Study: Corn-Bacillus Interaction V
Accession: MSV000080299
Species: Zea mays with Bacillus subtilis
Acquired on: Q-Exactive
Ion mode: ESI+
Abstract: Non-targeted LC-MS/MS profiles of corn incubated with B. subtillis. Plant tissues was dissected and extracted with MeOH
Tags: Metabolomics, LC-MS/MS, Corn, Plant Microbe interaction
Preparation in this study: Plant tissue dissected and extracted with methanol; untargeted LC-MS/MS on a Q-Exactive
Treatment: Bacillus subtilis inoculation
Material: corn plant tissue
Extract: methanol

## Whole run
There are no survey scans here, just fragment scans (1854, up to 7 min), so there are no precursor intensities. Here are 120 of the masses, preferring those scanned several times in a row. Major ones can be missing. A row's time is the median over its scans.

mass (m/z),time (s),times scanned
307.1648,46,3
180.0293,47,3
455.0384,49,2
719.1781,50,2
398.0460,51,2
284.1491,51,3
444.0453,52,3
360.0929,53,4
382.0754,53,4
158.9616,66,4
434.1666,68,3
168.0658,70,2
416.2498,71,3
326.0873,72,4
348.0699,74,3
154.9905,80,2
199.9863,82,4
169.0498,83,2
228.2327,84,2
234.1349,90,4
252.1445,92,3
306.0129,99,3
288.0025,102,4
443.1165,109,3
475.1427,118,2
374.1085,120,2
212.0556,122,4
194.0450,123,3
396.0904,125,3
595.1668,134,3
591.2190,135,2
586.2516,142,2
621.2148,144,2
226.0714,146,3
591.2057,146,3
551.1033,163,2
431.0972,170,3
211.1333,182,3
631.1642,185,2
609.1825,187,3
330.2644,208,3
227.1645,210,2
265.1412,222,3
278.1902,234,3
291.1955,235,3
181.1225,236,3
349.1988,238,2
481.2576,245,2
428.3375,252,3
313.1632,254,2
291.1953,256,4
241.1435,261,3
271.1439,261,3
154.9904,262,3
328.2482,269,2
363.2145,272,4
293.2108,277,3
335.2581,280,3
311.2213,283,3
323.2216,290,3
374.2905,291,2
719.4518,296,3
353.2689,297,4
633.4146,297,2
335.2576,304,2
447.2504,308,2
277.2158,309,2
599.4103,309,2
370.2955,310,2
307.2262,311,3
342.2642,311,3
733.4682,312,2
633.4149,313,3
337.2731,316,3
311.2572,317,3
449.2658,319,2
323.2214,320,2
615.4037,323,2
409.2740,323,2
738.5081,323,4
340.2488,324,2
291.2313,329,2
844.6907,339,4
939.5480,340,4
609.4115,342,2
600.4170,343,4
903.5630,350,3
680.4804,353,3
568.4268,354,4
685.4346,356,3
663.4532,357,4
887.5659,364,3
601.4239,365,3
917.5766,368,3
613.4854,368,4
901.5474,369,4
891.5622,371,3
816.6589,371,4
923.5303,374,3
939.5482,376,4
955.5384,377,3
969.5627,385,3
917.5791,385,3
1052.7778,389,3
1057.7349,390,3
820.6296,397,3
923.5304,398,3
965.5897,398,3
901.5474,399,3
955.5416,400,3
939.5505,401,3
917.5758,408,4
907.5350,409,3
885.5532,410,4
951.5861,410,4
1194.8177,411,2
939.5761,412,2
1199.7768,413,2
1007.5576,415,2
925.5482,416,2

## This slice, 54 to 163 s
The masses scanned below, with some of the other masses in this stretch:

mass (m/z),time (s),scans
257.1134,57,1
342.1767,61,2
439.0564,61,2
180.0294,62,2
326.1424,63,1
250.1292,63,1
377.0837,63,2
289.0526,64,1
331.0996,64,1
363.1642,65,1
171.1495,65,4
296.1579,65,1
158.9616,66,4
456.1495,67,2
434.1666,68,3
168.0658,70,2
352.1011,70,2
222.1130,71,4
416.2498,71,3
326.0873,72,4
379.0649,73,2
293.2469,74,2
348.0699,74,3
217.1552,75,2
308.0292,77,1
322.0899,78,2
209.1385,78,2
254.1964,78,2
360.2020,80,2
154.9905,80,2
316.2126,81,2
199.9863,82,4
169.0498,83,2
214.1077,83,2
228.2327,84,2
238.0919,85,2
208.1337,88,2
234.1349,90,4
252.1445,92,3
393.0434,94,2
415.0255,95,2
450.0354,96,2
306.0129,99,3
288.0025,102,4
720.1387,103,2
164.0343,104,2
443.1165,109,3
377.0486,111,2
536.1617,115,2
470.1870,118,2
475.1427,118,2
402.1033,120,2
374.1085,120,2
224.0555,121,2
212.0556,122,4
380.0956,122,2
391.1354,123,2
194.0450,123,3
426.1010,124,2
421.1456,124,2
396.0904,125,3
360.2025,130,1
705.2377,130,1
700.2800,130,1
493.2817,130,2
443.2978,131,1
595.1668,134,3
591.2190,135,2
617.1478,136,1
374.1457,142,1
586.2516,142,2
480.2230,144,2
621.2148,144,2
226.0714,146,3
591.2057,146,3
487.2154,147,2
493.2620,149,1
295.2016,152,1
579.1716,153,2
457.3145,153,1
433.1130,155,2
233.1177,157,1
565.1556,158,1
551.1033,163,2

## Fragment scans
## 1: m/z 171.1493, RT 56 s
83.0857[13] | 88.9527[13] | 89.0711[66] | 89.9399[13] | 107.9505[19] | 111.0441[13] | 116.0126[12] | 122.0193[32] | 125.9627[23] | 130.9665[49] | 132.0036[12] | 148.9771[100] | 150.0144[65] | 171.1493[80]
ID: Best ion formula, uncertain: C9H19N2O+. A better scan would help confirm this. Much of the strong signal is not assigned to this ion.

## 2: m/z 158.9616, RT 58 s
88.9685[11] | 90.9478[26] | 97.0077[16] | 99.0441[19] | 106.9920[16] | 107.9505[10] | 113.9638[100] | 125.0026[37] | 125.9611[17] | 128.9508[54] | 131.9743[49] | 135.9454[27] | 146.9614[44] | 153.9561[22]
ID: Likely salt cluster ion. Confidence 0.80.

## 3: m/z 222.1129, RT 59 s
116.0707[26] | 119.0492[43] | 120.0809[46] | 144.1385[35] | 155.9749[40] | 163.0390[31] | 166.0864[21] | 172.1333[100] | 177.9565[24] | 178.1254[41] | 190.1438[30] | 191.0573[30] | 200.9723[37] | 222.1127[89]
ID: Ion C12H16NO3+, likely [M+H]+ of C12H15NO3; structure open. Much of the strong signal is not assigned to this ion.

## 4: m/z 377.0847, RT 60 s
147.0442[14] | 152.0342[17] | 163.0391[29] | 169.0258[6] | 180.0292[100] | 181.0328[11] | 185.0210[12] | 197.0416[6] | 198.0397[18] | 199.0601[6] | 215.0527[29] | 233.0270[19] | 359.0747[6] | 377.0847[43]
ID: Best ion formula, uncertain: C16H18NaO9+.

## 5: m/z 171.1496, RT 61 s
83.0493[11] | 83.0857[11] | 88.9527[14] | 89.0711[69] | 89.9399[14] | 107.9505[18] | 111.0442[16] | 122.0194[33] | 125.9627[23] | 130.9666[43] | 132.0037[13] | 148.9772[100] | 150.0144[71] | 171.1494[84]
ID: Best ion formula, uncertain: C9H19N2O+. A better scan would help confirm this. Much of the strong signal is not assigned to this ion.

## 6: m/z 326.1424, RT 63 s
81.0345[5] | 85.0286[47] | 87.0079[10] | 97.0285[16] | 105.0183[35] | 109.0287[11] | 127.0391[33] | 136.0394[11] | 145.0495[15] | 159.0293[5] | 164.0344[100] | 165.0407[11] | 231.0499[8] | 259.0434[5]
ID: Best ion formula, uncertain: C12H24NO9+. A better scan would help confirm this. Confidence 0.55.
Assigned peaks:
- 81.0345: C5H5O+
- 85.0286: C4H5O2+
- 87.0079: C3H3O3+
- 97.0285: C5H5O2+
- 105.0183: C3H5O4+
- 109.0287: C6H5O2+
- 127.0391: C6H7O3+
- 145.0495: C6H9O4+ (loss of C6H15NO5)
- 159.0293: C6H7O5+
- 164.0344: C8H6NO3+
- 231.0499: C9H11O7+

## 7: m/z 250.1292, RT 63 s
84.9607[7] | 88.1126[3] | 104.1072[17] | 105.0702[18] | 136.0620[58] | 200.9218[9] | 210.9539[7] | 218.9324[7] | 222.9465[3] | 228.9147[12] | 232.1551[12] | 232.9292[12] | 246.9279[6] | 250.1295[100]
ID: By mass alone: 104.1072 C5H14NO+, 88.1126 C5H14N+. Commonly read as 104.1072 (choline), though other structures fit. Formula: undetermined. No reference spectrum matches.

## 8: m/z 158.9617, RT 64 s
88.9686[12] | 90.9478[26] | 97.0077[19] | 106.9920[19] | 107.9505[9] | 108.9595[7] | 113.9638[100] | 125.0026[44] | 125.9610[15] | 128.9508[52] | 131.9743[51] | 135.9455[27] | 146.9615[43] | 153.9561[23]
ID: Likely salt cluster ion. Confidence 0.80.

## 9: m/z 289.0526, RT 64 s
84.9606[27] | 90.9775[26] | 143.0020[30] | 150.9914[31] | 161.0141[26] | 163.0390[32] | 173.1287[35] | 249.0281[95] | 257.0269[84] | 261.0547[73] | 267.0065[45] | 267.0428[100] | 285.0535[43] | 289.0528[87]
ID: Reads as iron adduct ion (FeC11H20NO2Cl+). Confidence 0.84.

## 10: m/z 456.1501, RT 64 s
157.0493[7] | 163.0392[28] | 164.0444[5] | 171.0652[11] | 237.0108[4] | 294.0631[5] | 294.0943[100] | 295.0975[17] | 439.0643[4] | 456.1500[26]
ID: Ion C18H27NNaO11+, likely [M+Na]+ of C18H27NO11; structure open. This ion alone may not settle the call. Confidence 0.71.
Assigned peaks:
- 157.0493: C7H9O4+
- 163.0392: C9H7O3+
- 171.0652: C8H11O4+
- 294.0943: C12H17NNaO6+ (loss of C6H10O5)
- 456.1500: precursor

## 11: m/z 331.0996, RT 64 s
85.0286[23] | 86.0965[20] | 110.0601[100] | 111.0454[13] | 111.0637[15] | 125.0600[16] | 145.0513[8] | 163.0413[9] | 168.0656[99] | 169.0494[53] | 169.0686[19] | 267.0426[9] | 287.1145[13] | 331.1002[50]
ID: By mass alone: 125.0600 C7H9O2+, 86.0965 C5H12N+, 85.0286 C4H5O2+. Commonly read as 86.0965 (leucine or isoleucine immonium), though other structures fit. Formula: undetermined. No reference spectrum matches.

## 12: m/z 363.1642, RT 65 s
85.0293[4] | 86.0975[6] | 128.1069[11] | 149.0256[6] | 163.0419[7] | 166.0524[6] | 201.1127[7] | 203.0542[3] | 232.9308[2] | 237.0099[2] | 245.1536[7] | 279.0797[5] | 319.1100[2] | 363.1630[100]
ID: Precursor loses C6H10O5 to 201.1127. By mass alone: 86.0975 C5H12N+, 85.0293 C4H5O2+. Commonly read as 86.0975 (leucine or isoleucine immonium), though other structures fit. Formula: undetermined. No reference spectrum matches.

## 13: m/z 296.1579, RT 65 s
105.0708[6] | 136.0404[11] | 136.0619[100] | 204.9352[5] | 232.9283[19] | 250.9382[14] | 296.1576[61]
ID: Best ion formula, uncertain: C12H23N3NaO4+. This ion alone may not settle the call.

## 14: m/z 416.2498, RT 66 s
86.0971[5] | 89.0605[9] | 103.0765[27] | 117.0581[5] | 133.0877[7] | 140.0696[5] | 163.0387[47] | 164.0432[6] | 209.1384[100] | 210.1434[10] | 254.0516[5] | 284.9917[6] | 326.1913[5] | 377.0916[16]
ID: Best ion formula, uncertain: C17H38NO10+. This spectrum alone may not be enough to confirm it. Confidence 0.62.
Chance of each structure for C17H34O10 [M+NH4]+:
- 5% COC(=O)COCCOCCOCCOCCOCCOCCOCCO
- 5% O=C(O)CCOCCOCCOCCOCCOCCOCCOCCO
- 90% other
Assigned peaks:
- 89.0605: C4H9O2+
- 163.0387: C9H7O3+
- 209.1384: C9H21O5+

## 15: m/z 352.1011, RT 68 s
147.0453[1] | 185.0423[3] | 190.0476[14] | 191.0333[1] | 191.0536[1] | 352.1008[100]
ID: Ion C14H19NNaO8+, likely [M+Na]+ of C14H19NO8; structure open. Confidence 0.71.
Chance of each structure for C14H19NO8 [M+Na]+:
- 10% Lithospermoside, N#CC=C1C=CC(O)C(O)C1OC1OC(CO)C(O)C(O)C1O
- 90% other
Assigned peaks:
- 185.0423: C6H10NaO5+ (loss of C8H9NO3)
- 190.0476: C8H9NNaO3+ (loss of C6H10O5)
- 191.0333: C10H7O4+
- 352.1008: precursor

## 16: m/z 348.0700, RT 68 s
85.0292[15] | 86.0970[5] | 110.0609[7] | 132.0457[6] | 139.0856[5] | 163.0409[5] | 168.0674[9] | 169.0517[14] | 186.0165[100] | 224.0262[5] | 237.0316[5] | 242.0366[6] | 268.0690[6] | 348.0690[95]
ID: Ion C14H15NNaO8+, likely [M+Na]+ of C14H15NO8; structure open. This ion alone may not settle the call. Confidence 0.87.
Assigned peaks:
- 85.0292: C4H5O2+
- 110.0609: C6H8NO+
- 169.0517: C11H7NO+•
- 186.0165: C8H5NNaO3+ (loss of C6H10O5)
- 348.0690: precursor

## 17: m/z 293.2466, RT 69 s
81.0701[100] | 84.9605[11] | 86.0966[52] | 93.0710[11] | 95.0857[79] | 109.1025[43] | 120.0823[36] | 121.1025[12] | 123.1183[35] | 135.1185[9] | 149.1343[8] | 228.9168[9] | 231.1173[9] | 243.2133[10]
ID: By mass alone: 95.0857 C7H11+, 86.0966 C5H12N+, 81.0701 C6H9+. Commonly read as 86.0966 (leucine or isoleucine immonium), though other structures fit. Formula: undetermined. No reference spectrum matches.

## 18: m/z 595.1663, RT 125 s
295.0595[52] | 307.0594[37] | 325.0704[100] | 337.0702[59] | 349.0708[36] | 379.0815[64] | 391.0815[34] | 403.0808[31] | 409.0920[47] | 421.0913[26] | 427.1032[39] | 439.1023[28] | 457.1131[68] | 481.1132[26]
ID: [M+H]+ of Vicenin 2 (C27H30O15); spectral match. O=c1cc(-c2ccc(O)cc2)oc2c(C3OC(CO)C(O)C(O)C3O)c(O)c(C3OC(CO)C(O)C(O)C3O)c(O)c12 Alternative with the same formula: 5,7-dihydroxy-3-(4-hydroxyphenyl)-6,8-bis[3,4,5-trihydroxy-6-(hydroxymethyl)oxan-2-yl]chromen-4-one (O=c1c(-c2ccc(O)cc2)coc2c(C3OC(CO)C(O)C(O)C3O)c(O)c(C3OC(CO)C(O)C(O)C3O)c(O)c12).
Assigned peaks:
- 295.0595: C17H11O5+
- 307.0594: C18H11O5+
- 325.0704: C18H13O6+
- 337.0702: C19H13O6+
- 427.1032: C22H19O9+ (loss of C5H12O6)
- 457.1131: C23H21O10+ (loss of C4H10O5)
- 481.1132: C25H21O10+

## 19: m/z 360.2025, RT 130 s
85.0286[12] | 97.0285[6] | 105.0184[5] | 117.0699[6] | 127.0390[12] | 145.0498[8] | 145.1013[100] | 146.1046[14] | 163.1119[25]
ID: By mass alone: 145.1013 C11H13+, 117.0699 C9H9+, 85.0286 C4H5O2+. Formula candidates: C17H30NO7+ 0.43. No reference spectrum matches.

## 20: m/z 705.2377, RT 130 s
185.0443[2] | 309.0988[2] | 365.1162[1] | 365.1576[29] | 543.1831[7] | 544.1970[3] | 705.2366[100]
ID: Ion C32H42NaO16+, likely [M+Na]+ of C32H42O16; structure open. Confidence 0.95.
Assigned peaks:
- 185.0443: C8H9O5+
- 309.0988: C15H17O7+
- 543.1831: C26H32NaO11+ (loss of C6H10O5)
- 705.2366: precursor

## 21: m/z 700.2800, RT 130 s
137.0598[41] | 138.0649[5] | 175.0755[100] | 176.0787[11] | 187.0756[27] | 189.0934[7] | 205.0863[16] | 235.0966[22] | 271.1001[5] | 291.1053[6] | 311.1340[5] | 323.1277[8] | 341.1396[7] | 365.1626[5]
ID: Elutes with scan 20, and the two masses fit one molecule, C32H42O16, as [M+Na]+ there and [M+NH4]+ here. [M+NH4]+ of Pinoresinol diglucoside (C32H42O16); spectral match. COc1cc(C2OCC3C(c4ccc(OC5OC(CO)C(O)C(O)C5O)c(OC)c4)OCC23)ccc1OC1OC(CO)C(O)C(O)C1O A positional isomer or stereoisomer could give the same spectrum.
Assigned peaks:
- 137.0598: C8H9O2+
- 175.0755: C11H11O2+
- 187.0756: C12H11O2+
- 205.0863: C12H13O3+
- 235.0966: C13H15O4+
- 311.1340: C12H23O9+
- 323.1277: C20H19O4+
- 341.1396: C20H21O5+

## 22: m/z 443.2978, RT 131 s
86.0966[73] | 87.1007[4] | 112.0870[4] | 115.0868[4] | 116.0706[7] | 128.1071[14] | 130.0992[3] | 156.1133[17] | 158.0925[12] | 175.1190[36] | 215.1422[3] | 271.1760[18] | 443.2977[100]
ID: Ion C20H39N6O5+, likely [M+H]+ of C20H38N6O5; structure open. Confidence 0.96.
Assigned peaks:
- 86.0966: C5H12N+
- 112.0870: C5H10N3+
- 115.0868: C5H11N2O+
- 116.0706: C5H10NO2+
- 128.1071: C7H14NO+
- 156.1133: C7H14N3O+
- 158.0925: C6H12N3O2+
- 175.1190: C6H15N4O2+
- 215.1422: C15H19O+
- 271.1760: C12H23N4O3+ (loss of C8H16N2O2)
- 443.2977: precursor

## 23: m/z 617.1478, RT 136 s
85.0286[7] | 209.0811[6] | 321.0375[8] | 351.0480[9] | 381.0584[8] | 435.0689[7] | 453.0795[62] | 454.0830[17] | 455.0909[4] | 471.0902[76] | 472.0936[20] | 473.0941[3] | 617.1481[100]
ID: Comes out with scan 18, and together they fit one molecule, C27H30O15, as [M+H]+ there and [M+Na]+ here. From this scan alone: 2''-O-rhamnosylisoorietin, CC1OC(OC2C(c3c(O)cc4oc(-c5ccc(O)c(O)c5)cc(=O)c4c3O)OC(CO)C(O)C2O)C(O)C(O)C1O or a close isomer (C27H30O15, [M+Na]+). Confidence 0.91.
Assigned peaks:
- 85.0286: C4H5O2+
- 209.0811: C11H13O4+
- 321.0375: C16H10NaO6+
- 435.0689: C21H16NaO9+ (loss of C6H14O6)
- 453.0795: C21H18NaO10+ (loss of C6H12O5)
- 471.0902: C21H20NaO11+ (loss of C6H10O4)
- 617.1481: precursor

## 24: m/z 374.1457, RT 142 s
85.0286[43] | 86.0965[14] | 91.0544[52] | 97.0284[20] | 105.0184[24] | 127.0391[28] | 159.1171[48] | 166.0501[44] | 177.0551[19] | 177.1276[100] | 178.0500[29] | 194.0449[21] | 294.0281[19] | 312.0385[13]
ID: The ion is C16H24NO9+. Confidence 1.00.
Assigned peaks:
- 85.0286: C4H5O2+
- 91.0544: C7H7+
- 97.0284: C5H5O2+
- 105.0184: C3H5O4+
- 127.0391: C6H7O3+
- 159.1171: C12H15+
- 166.0501: C8H8NO3+
- 177.0551: C10H9O3+ (loss of C6H15NO6)
- 177.1276: C12H17O+ (loss of C4H7NO8)
- 178.0500: C9H8NO3+ (loss of C7H16O6)
- 194.0449: C9H8NO4+ (loss of C7H16O5)

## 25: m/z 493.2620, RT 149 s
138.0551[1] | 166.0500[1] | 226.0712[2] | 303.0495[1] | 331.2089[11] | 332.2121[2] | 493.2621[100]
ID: Ion C21H42NaO11+, likely [M+Na]+ of C21H42O11; structure open. Confidence 0.93.
Assigned peaks:
- 331.2089: C15H32NaO6+ (loss of C6H10O5)
- 493.2621: precursor

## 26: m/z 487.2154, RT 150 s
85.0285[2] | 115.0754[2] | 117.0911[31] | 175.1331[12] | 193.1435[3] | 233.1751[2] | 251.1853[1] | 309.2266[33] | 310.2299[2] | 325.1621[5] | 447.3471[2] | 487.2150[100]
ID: Best ion formula, uncertain: C21H36NaO11+. Confidence 0.75.
Assigned peaks:
- 85.0285: C4H5O2+
- 115.0754: C6H11O2+
- 117.0911: C6H13O2+
- 175.1331: C9H19O3+
- 193.1435: C9H21O4+
- 233.1751: C12H25O4+
- 251.1853: C12H27O5+
- 309.2266: C15H33O6+ (loss of C6H3NaO5)
- 325.1621: C15H26NaO6+ (loss of C6H10O5)
- 487.2150: precursor

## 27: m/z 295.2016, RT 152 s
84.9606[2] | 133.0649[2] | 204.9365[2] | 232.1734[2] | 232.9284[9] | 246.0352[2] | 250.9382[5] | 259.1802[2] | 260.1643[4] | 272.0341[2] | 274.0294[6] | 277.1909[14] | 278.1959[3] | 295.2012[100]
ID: Precursor loses H2O to 277.1909, H2O + NH3 to 260.1643, 2 H2O to 259.1802. Formula: undetermined. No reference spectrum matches.

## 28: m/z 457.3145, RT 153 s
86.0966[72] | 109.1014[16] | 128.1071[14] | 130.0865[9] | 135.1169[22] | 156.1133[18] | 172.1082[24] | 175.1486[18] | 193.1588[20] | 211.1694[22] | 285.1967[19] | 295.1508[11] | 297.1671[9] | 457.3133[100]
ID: By mass alone: 135.1169 C10H15+, 130.0865 C6H12NO2+, 109.1014 C8H13+, 86.0966 C5H12N+. Commonly read as 86.0966 (leucine or isoleucine immonium), though other structures fit. Formula: undetermined. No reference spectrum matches.

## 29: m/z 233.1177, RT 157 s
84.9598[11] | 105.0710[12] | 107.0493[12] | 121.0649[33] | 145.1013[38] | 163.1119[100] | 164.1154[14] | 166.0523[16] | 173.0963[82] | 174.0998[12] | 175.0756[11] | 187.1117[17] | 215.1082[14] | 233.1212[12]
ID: The ion is C14H17O3+. Confidence 1.00.
Assigned peaks:
- 107.0493: C7H7O+ (loss of C7H10O2)
- 121.0649: C8H9O+ (loss of C6H8O2)
- 145.1013: C11H13+ (loss of C3H4O3)
- 163.1119: C11H15O+ (loss of C3H2O2)
- 173.0963: C12H13O+ (loss of C2H4O2)
- 175.0756: C11H11O2+ (loss of C3H6O)
- 187.1117: C13H15O+ (loss of CH2O2)

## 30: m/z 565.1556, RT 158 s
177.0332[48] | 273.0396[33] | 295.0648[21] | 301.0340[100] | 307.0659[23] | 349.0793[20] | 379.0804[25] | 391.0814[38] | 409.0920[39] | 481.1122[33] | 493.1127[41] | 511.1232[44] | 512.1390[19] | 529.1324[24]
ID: Ion C26H29O14+, likely [M+H]+ of C26H28O14; structure open. Confidence 0.96.
Assigned peaks:
- 273.0396: C14H9O6+
- 295.0648: C10H15O10+
- 301.0340: C15H9O7+
- 307.0659: C11H15O10+
- 481.1122: C25H21O10+
- 493.1127: C26H21O10+
- 511.1232: C26H23O11+ (loss of 3 H2O)
- 529.1324: C26H25O12+ (loss of 2 H2O)

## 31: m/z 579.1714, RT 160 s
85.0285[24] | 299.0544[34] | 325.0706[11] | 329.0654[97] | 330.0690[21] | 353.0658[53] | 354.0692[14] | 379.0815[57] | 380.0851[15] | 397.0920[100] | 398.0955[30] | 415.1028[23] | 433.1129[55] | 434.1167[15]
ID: Tentatively CC1OC(OC2C(c3c(O)cc4oc(-c5ccc(O)c(O)c5)cc(=O)c4c3O)OC(C)C(O)C2O)C(O)C(O)C1O or a related isomer (C27H30O14, [M+H]+). Confidence 0.51.
Chance of each structure for C27H30O14 [M+H]+:
- 11% CC1OC(OC2C(c3c(O)cc4oc(-c5ccc(O)c(O)c5)cc(=O)c4c3O)OC(C)C(O)C2O)C(O)C(O)C1O
- 89% other
Assigned peaks:
- 85.0285: C4H5O2+
- 299.0544: C16H11O6+
- 325.0706: C18H13O6+
- 329.0654: C17H13O7+
- 353.0658: C19H13O7+
- 397.0920: C21H17O8+ (loss of C6H14O6)
- 415.1028: C21H19O9+ (loss of C6H12O5)
- 433.1129: C21H21O10+ (loss of C6H10O4)

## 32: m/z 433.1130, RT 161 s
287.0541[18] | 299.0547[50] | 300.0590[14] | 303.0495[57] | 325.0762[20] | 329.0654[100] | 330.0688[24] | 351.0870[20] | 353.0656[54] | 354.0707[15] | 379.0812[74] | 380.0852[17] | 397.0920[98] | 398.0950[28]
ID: The ion is C21H21O10+. Confidence 1.00.
Assigned peaks:
- 287.0541: C15H11O6+ (loss of C6H10O4)
- 299.0547: C16H11O6+ (loss of C5H10O4)
- 303.0495: C15H11O7+ (loss of C6H10O3)
- 329.0654: C17H13O7+ (loss of C4H8O3)
- 351.0870: C20H15O6+
- 353.0656: C19H13O7+
- 379.0812: C21H15O7+ (loss of 3 H2O)
- 397.0920: C21H17O8+ (loss of 2 H2O)

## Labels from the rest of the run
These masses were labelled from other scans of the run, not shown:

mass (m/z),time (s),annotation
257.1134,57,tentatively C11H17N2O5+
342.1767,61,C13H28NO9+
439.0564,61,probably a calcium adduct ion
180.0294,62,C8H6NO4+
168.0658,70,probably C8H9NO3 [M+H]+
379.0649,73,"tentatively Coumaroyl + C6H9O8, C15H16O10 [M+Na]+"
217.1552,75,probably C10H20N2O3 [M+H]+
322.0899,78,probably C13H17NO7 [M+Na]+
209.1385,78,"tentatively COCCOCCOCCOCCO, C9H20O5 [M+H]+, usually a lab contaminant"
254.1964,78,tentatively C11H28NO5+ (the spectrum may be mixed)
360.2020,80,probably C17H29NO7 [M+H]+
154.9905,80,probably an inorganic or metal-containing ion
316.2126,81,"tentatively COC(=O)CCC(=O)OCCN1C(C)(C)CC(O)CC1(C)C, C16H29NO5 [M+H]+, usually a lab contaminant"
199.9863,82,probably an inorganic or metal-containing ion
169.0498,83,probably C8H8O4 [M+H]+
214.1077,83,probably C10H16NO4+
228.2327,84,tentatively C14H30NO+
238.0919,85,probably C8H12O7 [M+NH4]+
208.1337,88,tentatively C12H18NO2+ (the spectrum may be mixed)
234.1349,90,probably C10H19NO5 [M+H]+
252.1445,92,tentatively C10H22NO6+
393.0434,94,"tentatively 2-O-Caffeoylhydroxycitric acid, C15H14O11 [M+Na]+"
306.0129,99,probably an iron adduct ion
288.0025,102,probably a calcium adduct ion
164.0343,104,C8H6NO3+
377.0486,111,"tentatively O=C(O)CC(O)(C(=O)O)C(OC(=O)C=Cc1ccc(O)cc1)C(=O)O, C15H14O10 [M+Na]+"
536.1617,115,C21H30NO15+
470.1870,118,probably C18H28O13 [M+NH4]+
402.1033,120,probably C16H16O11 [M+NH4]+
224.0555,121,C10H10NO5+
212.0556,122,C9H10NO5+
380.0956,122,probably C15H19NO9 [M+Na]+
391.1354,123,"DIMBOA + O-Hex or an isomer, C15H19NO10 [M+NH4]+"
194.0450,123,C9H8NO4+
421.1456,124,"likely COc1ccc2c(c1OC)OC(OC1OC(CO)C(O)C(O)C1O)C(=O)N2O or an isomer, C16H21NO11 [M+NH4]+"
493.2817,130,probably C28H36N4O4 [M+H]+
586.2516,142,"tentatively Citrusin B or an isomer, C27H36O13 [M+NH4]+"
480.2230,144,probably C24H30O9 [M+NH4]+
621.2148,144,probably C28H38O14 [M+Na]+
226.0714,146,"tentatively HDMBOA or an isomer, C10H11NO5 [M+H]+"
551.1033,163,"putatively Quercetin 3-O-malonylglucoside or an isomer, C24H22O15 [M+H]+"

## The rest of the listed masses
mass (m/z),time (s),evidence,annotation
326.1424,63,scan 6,tentatively C12H24NO9+
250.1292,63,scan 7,no label
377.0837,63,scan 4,tentatively C16H18NaO9+
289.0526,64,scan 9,probably an iron adduct ion
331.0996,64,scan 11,no label
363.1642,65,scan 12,no label
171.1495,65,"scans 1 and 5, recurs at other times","tentatively C9H19N2O+ (the spectrum may be mixed) (perhaps background, or a peak's tail)"
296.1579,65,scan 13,tentatively C12H23N3NaO4+
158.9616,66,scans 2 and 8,probably a salt cluster ion
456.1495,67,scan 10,probably C18H27NO11 [M+Na]+
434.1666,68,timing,probably [M+H]+ of the molecule that gives 456.1495 (C18H27NO11)
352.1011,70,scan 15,probably C14H19NO8 [M+Na]+
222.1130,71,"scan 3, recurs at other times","probably C12H15NO3 [M+H]+ (the spectrum may be mixed) (perhaps background, or a peak's tail)"
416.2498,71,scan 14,tentatively C17H38NO10+
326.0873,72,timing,probably [M+H]+ of the molecule that gives 348.0699 (C14H15NO8)
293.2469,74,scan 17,no label
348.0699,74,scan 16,probably C14H15NO8 [M+Na]+
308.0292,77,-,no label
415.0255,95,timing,probably [M+2Na-H]+ of the molecule that gives 393.0434 (tentatively 2-O-Caffeoylhydroxycitric acid)
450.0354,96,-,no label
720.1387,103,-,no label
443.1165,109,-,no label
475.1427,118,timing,probably [M+Na]+ of the molecule that gives 470.1870 (C18H28O13)
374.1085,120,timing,probably [M+H]+ of the molecule that gives 391.1354 (DIMBOA + O-Hex or an isomer)
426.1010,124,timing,probably [M+Na]+ of the molecule that gives 421.1456 (C16H21NO11)
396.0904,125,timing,probably [M+Na]+ of the molecule that gives 391.1354 (DIMBOA + O-Hex or an isomer)
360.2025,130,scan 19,no label
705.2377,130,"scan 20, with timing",probably [M+Na]+ of the molecule that gives 700.2800 (putatively Pinoresinol diglucoside or an isomer)
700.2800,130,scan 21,"putatively Pinoresinol diglucoside or an isomer, C32H42O16 [M+NH4]+"
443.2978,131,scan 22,probably C20H38N6O5 [M+H]+
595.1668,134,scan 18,"putatively Vicenin 2 or an isomer, C27H30O15 [M+H]+"
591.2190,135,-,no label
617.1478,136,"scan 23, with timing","2''-O-rhamnosylisoorietin or an isomer, C27H30O15 [M+Na]+, though it may just be [M+Na]+ of the molecule that gives 595.1668 (putatively Vicenin 2 or an isomer)"
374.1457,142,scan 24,C16H24NO9+
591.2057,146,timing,probably [M+Na]+ of the molecule that gives 586.2516 (tentatively Citrusin B or an isomer)
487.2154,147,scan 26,tentatively C21H36NaO11+
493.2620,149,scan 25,probably C21H42O11 [M+Na]+
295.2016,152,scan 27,no label
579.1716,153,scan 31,"tentatively CC1OC(OC2C(c3c(O)cc4oc(-c5ccc(O)c(O)c5)cc(=O)c4c3O)OC(C)C(O)C2O)C(O)C(O)C1O or an isomer, C27H30O14 [M+H]+"
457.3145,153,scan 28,no label
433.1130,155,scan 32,C21H21O10+
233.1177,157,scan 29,C14H17O3+
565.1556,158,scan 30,probably C26H28O14 [M+H]+

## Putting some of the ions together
- At 67 s, 2 masses probably come from one molecule, C18H27NO11: 456.1495 [M+Na]+ and 434.1666 [M+H]+.
- At 74 s, 2 masses probably come from one molecule, C14H15NO8: 348.0699 [M+Na]+ and 326.0873 [M+H]+.
- At 94 s, 2 masses probably come from one molecule, tentatively 2-O-Caffeoylhydroxycitric acid (C15H14O11): 393.0434 [M+Na]+ and 415.0255 [M+2Na-H]+.
- At 118 s, 2 masses probably come from one molecule, C18H28O13: 470.1870 [M+NH4]+ and 475.1427 [M+Na]+.
- At 123 s, 3 masses probably come from one molecule, DIMBOA + O-Hex or an isomer (C15H19NO10): 391.1354 [M+NH4]+, 374.1085 [M+H]+ and 396.0904 [M+Na]+.
- At 124 s, 2 masses probably come from one molecule, likely COc1ccc2c(c1OC)OC(OC1OC(CO)C(O)C(O)C1O)C(=O)N2O or an isomer (C16H21NO11): 421.1456 [M+NH4]+ and 426.1010 [M+Na]+.
- At 130 s, 2 masses probably come from one molecule, putatively Pinoresinol diglucoside or an isomer (C32H42O16): 700.2800 [M+NH4]+ and 705.2377 [M+Na]+.
- At 142 s, 2 masses probably come from one molecule, tentatively Citrusin B or an isomer (C27H36O13): 586.2516 [M+NH4]+ and 591.2057 [M+Na]+.